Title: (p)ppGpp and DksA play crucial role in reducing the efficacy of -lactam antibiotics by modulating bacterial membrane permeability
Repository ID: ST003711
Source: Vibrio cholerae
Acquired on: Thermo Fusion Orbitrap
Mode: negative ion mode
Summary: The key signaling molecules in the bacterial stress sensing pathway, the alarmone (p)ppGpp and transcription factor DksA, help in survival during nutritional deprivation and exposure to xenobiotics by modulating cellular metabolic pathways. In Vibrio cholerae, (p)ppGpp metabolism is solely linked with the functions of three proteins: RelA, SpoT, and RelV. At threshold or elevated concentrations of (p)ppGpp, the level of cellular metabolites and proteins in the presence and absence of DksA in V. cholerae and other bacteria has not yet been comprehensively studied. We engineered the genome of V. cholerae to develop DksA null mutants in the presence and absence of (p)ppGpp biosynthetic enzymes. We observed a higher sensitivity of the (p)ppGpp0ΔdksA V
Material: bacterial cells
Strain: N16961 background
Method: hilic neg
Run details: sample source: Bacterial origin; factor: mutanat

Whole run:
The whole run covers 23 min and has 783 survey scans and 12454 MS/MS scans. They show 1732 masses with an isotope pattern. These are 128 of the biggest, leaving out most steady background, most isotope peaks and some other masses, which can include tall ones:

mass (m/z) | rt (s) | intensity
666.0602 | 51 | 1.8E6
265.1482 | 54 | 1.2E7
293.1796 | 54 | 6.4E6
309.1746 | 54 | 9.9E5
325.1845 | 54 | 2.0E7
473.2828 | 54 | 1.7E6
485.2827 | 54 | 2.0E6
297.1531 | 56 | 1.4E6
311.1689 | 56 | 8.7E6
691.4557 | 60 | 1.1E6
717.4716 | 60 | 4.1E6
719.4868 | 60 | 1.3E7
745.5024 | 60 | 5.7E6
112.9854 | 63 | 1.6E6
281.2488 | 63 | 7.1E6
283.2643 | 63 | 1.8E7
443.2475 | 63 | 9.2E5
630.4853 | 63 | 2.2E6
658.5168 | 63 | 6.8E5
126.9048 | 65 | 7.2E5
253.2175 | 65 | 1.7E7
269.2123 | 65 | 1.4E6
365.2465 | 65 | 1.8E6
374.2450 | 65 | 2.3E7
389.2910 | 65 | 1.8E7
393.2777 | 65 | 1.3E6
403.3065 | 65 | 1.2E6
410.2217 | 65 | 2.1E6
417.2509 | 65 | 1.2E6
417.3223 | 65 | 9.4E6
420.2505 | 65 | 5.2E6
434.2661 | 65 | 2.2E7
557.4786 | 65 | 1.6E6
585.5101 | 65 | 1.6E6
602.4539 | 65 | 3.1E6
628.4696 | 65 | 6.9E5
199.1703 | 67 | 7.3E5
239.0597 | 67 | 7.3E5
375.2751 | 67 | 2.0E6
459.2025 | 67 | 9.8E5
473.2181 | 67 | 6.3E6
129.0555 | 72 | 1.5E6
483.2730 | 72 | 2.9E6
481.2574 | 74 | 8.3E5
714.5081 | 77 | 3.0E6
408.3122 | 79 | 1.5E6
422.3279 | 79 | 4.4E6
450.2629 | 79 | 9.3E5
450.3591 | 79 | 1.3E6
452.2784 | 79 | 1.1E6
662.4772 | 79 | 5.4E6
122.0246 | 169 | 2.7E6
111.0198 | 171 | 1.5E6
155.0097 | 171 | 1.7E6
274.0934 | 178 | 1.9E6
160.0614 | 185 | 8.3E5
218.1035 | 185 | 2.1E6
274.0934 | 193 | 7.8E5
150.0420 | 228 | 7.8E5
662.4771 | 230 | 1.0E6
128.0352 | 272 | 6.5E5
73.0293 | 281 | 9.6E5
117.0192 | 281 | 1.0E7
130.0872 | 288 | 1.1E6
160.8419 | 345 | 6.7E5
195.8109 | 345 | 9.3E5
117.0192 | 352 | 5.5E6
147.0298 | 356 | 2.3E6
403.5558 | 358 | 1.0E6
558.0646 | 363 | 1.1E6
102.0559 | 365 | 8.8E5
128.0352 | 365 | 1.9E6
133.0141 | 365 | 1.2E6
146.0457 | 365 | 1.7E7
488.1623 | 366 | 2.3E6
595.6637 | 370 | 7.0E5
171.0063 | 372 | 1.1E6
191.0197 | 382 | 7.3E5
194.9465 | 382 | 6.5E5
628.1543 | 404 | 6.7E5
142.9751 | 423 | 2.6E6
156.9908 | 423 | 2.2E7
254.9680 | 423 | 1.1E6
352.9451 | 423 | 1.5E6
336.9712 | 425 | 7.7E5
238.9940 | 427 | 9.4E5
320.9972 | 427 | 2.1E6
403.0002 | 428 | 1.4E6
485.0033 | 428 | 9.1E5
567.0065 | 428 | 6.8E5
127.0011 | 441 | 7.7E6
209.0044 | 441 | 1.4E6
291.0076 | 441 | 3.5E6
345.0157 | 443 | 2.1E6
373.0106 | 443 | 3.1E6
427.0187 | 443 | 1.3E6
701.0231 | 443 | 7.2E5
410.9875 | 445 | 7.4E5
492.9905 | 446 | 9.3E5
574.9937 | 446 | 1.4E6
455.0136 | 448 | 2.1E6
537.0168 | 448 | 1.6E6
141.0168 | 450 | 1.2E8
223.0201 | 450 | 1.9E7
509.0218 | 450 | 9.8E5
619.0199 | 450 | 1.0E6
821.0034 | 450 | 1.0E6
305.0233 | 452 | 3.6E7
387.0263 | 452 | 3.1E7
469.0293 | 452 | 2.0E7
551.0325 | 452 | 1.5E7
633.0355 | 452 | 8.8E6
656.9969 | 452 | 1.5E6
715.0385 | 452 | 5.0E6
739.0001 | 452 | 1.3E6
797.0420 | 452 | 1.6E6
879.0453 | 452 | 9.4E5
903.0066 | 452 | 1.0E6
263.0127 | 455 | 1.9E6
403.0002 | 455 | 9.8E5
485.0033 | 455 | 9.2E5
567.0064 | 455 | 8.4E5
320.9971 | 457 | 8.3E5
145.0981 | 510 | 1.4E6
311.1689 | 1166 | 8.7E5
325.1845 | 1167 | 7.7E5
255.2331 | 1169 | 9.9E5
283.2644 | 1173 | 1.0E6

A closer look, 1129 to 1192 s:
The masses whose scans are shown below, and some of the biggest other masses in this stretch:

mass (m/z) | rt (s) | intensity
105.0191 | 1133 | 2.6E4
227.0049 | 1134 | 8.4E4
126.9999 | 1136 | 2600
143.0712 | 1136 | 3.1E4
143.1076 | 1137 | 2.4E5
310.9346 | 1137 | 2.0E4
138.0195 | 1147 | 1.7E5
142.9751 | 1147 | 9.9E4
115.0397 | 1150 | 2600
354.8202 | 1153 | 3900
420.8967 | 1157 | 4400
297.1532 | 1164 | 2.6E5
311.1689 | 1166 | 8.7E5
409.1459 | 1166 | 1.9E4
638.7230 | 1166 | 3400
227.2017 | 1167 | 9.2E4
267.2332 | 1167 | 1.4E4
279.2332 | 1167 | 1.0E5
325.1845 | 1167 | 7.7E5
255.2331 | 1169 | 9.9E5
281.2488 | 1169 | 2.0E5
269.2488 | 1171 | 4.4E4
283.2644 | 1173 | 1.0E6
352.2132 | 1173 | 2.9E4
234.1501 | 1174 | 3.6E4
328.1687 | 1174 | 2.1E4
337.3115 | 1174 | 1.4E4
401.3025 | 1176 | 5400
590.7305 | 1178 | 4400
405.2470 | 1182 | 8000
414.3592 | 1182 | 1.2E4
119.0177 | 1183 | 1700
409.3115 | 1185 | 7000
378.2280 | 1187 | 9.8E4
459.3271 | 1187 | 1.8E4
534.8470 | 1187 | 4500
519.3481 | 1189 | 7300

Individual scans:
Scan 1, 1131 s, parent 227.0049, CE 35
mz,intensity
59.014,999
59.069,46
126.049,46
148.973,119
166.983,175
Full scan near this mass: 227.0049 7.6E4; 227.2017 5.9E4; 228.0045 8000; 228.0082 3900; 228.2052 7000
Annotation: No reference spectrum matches. Ranked ion formulas (unconfirmed): C6H11O5S2-, score 0.18. Mass differences fit C2H4O2 to 166.983.

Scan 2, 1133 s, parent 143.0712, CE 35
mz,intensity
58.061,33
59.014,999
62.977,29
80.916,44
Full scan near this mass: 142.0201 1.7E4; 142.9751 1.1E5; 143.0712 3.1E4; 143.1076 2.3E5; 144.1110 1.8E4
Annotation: Likely formula C7H12O3 ([M-H]-, ion C7H11O3-). Confidence 0.82. The spectrum may be mixed.
Annotated peaks: m/z 59.014 C2H3O2-

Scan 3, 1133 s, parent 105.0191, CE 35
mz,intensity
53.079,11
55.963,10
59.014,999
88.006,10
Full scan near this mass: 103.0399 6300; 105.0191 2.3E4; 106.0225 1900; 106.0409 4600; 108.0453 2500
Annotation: Ion formula probably C3H5O4-. Confidence 0.89.
Annotated peaks: m/z 59.014 C2H3O2-

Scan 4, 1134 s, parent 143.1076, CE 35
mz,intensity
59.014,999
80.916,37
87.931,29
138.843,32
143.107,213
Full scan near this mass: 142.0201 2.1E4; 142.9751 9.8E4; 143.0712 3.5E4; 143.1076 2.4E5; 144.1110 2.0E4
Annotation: Ion formula probably C8H15O2-. Confidence 0.82.
Annotated peaks: m/z 59.014 C2H3O2- | m/z 143.107 precursor

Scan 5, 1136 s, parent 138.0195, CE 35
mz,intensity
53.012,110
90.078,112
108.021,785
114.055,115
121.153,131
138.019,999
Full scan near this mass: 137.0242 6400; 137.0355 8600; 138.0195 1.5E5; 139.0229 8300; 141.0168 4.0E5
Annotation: Likely formula C6H5NO3 ([M-H]-, ion C6H4NO3-).

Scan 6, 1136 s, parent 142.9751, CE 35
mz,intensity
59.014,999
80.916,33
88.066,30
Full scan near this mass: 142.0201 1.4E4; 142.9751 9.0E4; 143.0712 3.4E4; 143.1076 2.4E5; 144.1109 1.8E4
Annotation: Ion formula probably C2H4ClO5-. This ion alone may not settle the call. Confidence 0.59. The spectrum may be mixed.

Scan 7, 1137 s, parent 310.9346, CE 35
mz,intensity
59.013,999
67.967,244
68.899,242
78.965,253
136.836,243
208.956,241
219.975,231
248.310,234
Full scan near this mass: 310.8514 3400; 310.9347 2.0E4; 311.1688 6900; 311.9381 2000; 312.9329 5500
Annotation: Reads as inorganic or metal-containing ion. Confidence 0.65.

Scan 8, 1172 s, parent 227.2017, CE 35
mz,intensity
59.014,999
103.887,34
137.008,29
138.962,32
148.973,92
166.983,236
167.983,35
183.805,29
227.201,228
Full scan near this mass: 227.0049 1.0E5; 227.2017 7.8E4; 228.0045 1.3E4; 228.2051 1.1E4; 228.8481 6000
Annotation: Likely formula C14H28O2 ([M-H]-, ion C14H27O2-). Confidence 0.94.
Chance of each structure for C14H28O2 [M-H]-: Dodecyl acetate, CCCCCCCCCCCCOC(C)=O (11%) | Myristic acid, CCCCCCCCCCCCCC(=O)O (10%) | none of these (79%)
Annotated peaks: m/z 59.014 C2H3O2- | m/z 227.201 precursor

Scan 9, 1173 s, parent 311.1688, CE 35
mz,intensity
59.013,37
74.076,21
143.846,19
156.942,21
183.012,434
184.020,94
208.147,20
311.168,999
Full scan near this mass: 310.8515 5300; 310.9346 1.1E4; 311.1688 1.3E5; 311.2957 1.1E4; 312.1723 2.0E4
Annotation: Likely formula C17H28O3S ([M-H]-, ion C17H27O3S-). Confidence 0.96.
Chance of each structure for C17H28O3S [M-H]-: 4-undecan-3-ylbenzenesulfonic acid, CCCCCCCCC(CC)c1ccc(S(=O)(=O)O)cc1 (13%) | 4-undecan-6-ylbenzenesulfonic acid, CCCCCC(CCCCC)c1ccc(S(=O)(=O)O)cc1 (11%) | C11-LAS, CCCCCCC(CCCC)c1ccc(S(=O)(=O)O)cc1 (7%) | 4-undecan-2-ylbenzenesulfonic acid, CCCCCCCCCC(C)c1ccc(S(=O)(=O)O)cc1 (7%) | none of these (62%)
Annotated peaks: m/z 59.013 C2H3O2- | m/z 183.012 C8H7O3S- | m/z 184.020 C8H8O3S-• | m/z 311.168 precursor

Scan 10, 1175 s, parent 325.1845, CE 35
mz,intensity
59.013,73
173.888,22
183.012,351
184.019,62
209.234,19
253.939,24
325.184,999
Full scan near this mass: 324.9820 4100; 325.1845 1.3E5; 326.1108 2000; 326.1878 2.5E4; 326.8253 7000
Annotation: Likely formula C18H30O3S ([M-H]-, ion C18H29O3S-). Confidence 0.96.
Chance of each structure for C18H30O3S [M-H]-: 4-dodecan-2-ylbenzenesulfonic acid, CCCCCCCCCCC(C)c1ccc(S(=O)(=O)O)cc1 (24%) | 4-dodecan-3-ylbenzenesulfonic acid, CCCCCCCCCC(CC)c1ccc(S(=O)(=O)O)cc1 (23%) | Dodecylbenzenesulfonic acid, CCCCCCCCCCCCc1ccc(S(=O)(=O)O)cc1 (5%) | none of these (48%)
Annotated peaks: m/z 59.013 C2H3O2- | m/z 183.012 C8H7O3S- | m/z 184.019 C8H8O3S-• | m/z 325.184 precursor

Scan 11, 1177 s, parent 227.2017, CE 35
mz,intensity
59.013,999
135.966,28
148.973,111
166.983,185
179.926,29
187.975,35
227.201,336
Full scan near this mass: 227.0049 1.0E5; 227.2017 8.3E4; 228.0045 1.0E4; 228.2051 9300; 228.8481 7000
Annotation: Likely formula C14H28O2 ([M-H]-, ion C14H27O2-). Confidence 0.94.
Chance of each structure for C14H28O2 [M-H]-: Dodecyl acetate, CCCCCCCCCCCCOC(C)=O (11%) | Myristic acid, CCCCCCCCCCCCCC(=O)O (10%) | none of these (79%)
Annotated peaks: m/z 59.013 C2H3O2- | m/z 227.201 precursor

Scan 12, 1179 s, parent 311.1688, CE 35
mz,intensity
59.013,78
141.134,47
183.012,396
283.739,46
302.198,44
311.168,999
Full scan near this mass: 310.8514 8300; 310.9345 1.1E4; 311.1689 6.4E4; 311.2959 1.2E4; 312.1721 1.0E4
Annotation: Likely formula C17H28O3S ([M-H]-, ion C17H27O3S-). Confidence 0.76.
Chance of each structure for C17H28O3S [M-H]-: 4-undecan-3-ylbenzenesulfonic acid, CCCCCCCCC(CC)c1ccc(S(=O)(=O)O)cc1 (5%) | 4-undecylbenzenesulfonic acid, CCCCCCCCCCCc1ccc(S(=O)(=O)O)cc1 (4%) | C11-LAS, CCCCCCC(CCCC)c1ccc(S(=O)(=O)O)cc1 (4%) | none of these (87%)
Annotated peaks: m/z 59.013 C2H3O2- | m/z 183.012 C8H7O3S- | m/z 311.168 precursor

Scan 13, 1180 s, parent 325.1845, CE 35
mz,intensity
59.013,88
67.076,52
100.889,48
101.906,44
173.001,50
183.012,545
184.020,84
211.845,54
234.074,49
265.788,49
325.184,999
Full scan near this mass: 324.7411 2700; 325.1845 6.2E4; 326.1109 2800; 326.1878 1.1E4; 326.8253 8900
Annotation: Likely formula C18H30O3S ([M-H]-, ion C18H29O3S-). This scan alone may not settle the call. Confidence 0.93.
Chance of each structure for C18H30O3S [M-H]-: 4-dodecan-2-ylbenzenesulfonic acid, CCCCCCCCCCC(C)c1ccc(S(=O)(=O)O)cc1 (22%) | 4-dodecan-3-ylbenzenesulfonic acid, CCCCCCCCCC(CC)c1ccc(S(=O)(=O)O)cc1 (21%) | Dodecylbenzenesulfonic acid, CCCCCCCCCCCCc1ccc(S(=O)(=O)O)cc1 (4%) | none of these (53%)
Annotated peaks: m/z 59.013 C2H3O2- | m/z 183.012 C8H7O3S- | m/z 184.020 C8H8O3S-• | m/z 325.184 precursor

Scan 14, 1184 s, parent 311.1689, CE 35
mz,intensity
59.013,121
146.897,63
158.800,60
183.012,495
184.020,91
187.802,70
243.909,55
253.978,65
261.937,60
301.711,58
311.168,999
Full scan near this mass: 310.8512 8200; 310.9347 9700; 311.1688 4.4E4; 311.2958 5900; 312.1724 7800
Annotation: Likely formula C17H28O3S ([M-H]-, ion C17H27O3S-). This scan alone may not settle the call. Confidence 0.93.
Chance of each structure for C17H28O3S [M-H]-: 4-undecan-3-ylbenzenesulfonic acid, CCCCCCCCC(CC)c1ccc(S(=O)(=O)O)cc1 (12%) | 4-undecan-6-ylbenzenesulfonic acid, CCCCCC(CCCCC)c1ccc(S(=O)(=O)O)cc1 (10%) | C11-LAS, CCCCCCC(CCCC)c1ccc(S(=O)(=O)O)cc1 (6%) | 4-undecan-2-ylbenzenesulfonic acid, CCCCCCCCCC(C)c1ccc(S(=O)(=O)O)cc1 (6%) | none of these (66%)
Annotated peaks: m/z 59.013 C2H3O2- | m/z 183.012 C8H7O3S- | m/z 184.020 C8H8O3S-• | m/z 311.168 precursor

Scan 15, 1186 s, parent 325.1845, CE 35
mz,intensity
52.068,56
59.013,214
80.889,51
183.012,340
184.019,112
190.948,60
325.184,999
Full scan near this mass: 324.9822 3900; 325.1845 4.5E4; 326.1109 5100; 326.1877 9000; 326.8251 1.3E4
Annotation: Likely formula C18H30O3S ([M-H]-, ion C18H29O3S-). Confidence 0.80. Class: Benzene and substituted derivatives.
Chance of each structure for C18H30O3S [M-H]-: 4-dodecan-3-ylbenzenesulfonic acid, CCCCCCCCCC(CC)c1ccc(S(=O)(=O)O)cc1 (14%) | 4-dodecan-2-ylbenzenesulfonic acid, CCCCCCCCCCC(C)c1ccc(S(=O)(=O)O)cc1 (8%) | Dodecylbenzenesulfonic acid, CCCCCCCCCCCCc1ccc(S(=O)(=O)O)cc1 (6%) | 4-dodecan-4-ylbenzenesulfonic acid, CCCCCCCCC(CCC)c1ccc(S(=O)(=O)O)cc1 (4%) | 4-dodecan-5-ylbenzenesulfonic acid, CCCCCCCC(CCCC)c1ccc(S(=O)(=O)O)cc1 (4%) | none of these (64%)
Annotated peaks: m/z 59.013 C2H3O2- | m/z 183.012 C8H7O3S- | m/z 184.019 C8H8O3S-• | m/z 325.184 precursor

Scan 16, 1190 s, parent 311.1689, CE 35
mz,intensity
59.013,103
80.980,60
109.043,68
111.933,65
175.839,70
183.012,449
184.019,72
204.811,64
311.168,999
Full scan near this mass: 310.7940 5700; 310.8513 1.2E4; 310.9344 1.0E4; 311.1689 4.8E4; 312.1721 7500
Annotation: Likely formula C17H28O3S ([M-H]-, ion C17H27O3S-). This scan alone may not settle the call. Confidence 0.75.
Chance of each structure for C17H28O3S [M-H]-: 4-undecan-3-ylbenzenesulfonic acid, CCCCCCCCC(CC)c1ccc(S(=O)(=O)O)cc1 (13%) | 4-undecylbenzenesulfonic acid, CCCCCCCCCCCc1ccc(S(=O)(=O)O)cc1 (7%) | C11-LAS, CCCCCCC(CCCC)c1ccc(S(=O)(=O)O)cc1 (4%) | 4-undecan-2-ylbenzenesulfonic acid, CCCCCCCCCC(C)c1ccc(S(=O)(=O)O)cc1 (3%) | none of these (73%)
Annotated peaks: m/z 59.013 C2H3O2- | m/z 80.980 C4HS- | m/z 183.012 C8H7O3S- | m/z 184.019 C8H8O3S-• | m/z 311.168 precursor

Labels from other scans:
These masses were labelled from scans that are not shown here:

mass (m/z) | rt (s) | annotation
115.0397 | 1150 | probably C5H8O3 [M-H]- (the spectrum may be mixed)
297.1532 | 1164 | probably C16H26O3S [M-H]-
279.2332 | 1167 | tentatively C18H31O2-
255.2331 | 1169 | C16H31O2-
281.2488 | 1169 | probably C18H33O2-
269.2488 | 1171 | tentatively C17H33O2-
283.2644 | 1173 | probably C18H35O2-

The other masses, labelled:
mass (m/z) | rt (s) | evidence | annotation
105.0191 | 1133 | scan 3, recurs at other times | tentatively C3H5O4- (perhaps background, or a peak's tail)
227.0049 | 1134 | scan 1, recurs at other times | no label (perhaps background, or a peak's tail)
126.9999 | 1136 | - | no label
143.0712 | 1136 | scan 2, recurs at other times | probably C7H12O3 [M-H]- (the spectrum may be mixed) (perhaps background, or a peak's tail)
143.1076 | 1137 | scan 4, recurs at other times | tentatively C8H15O2- (perhaps background, or a peak's tail)
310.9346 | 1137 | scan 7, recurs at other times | probably an inorganic or metal-containing ion (perhaps background, or a peak's tail)
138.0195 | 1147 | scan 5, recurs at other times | probably C6H5NO3 [M-H]- (perhaps background, or a peak's tail)
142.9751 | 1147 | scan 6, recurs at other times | tentatively C2H4ClO5- (the spectrum may be mixed) (perhaps background, or a peak's tail)
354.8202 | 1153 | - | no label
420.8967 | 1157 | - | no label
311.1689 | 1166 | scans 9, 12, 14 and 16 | probably C17H28O3S [M-H]-
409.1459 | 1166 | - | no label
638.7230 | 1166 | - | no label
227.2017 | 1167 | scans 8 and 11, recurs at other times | probably C14H28O2 [M-H]- (perhaps background, or a peak's tail)
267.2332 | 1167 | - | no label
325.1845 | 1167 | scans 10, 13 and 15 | probably C18H30O3S [M-H]-
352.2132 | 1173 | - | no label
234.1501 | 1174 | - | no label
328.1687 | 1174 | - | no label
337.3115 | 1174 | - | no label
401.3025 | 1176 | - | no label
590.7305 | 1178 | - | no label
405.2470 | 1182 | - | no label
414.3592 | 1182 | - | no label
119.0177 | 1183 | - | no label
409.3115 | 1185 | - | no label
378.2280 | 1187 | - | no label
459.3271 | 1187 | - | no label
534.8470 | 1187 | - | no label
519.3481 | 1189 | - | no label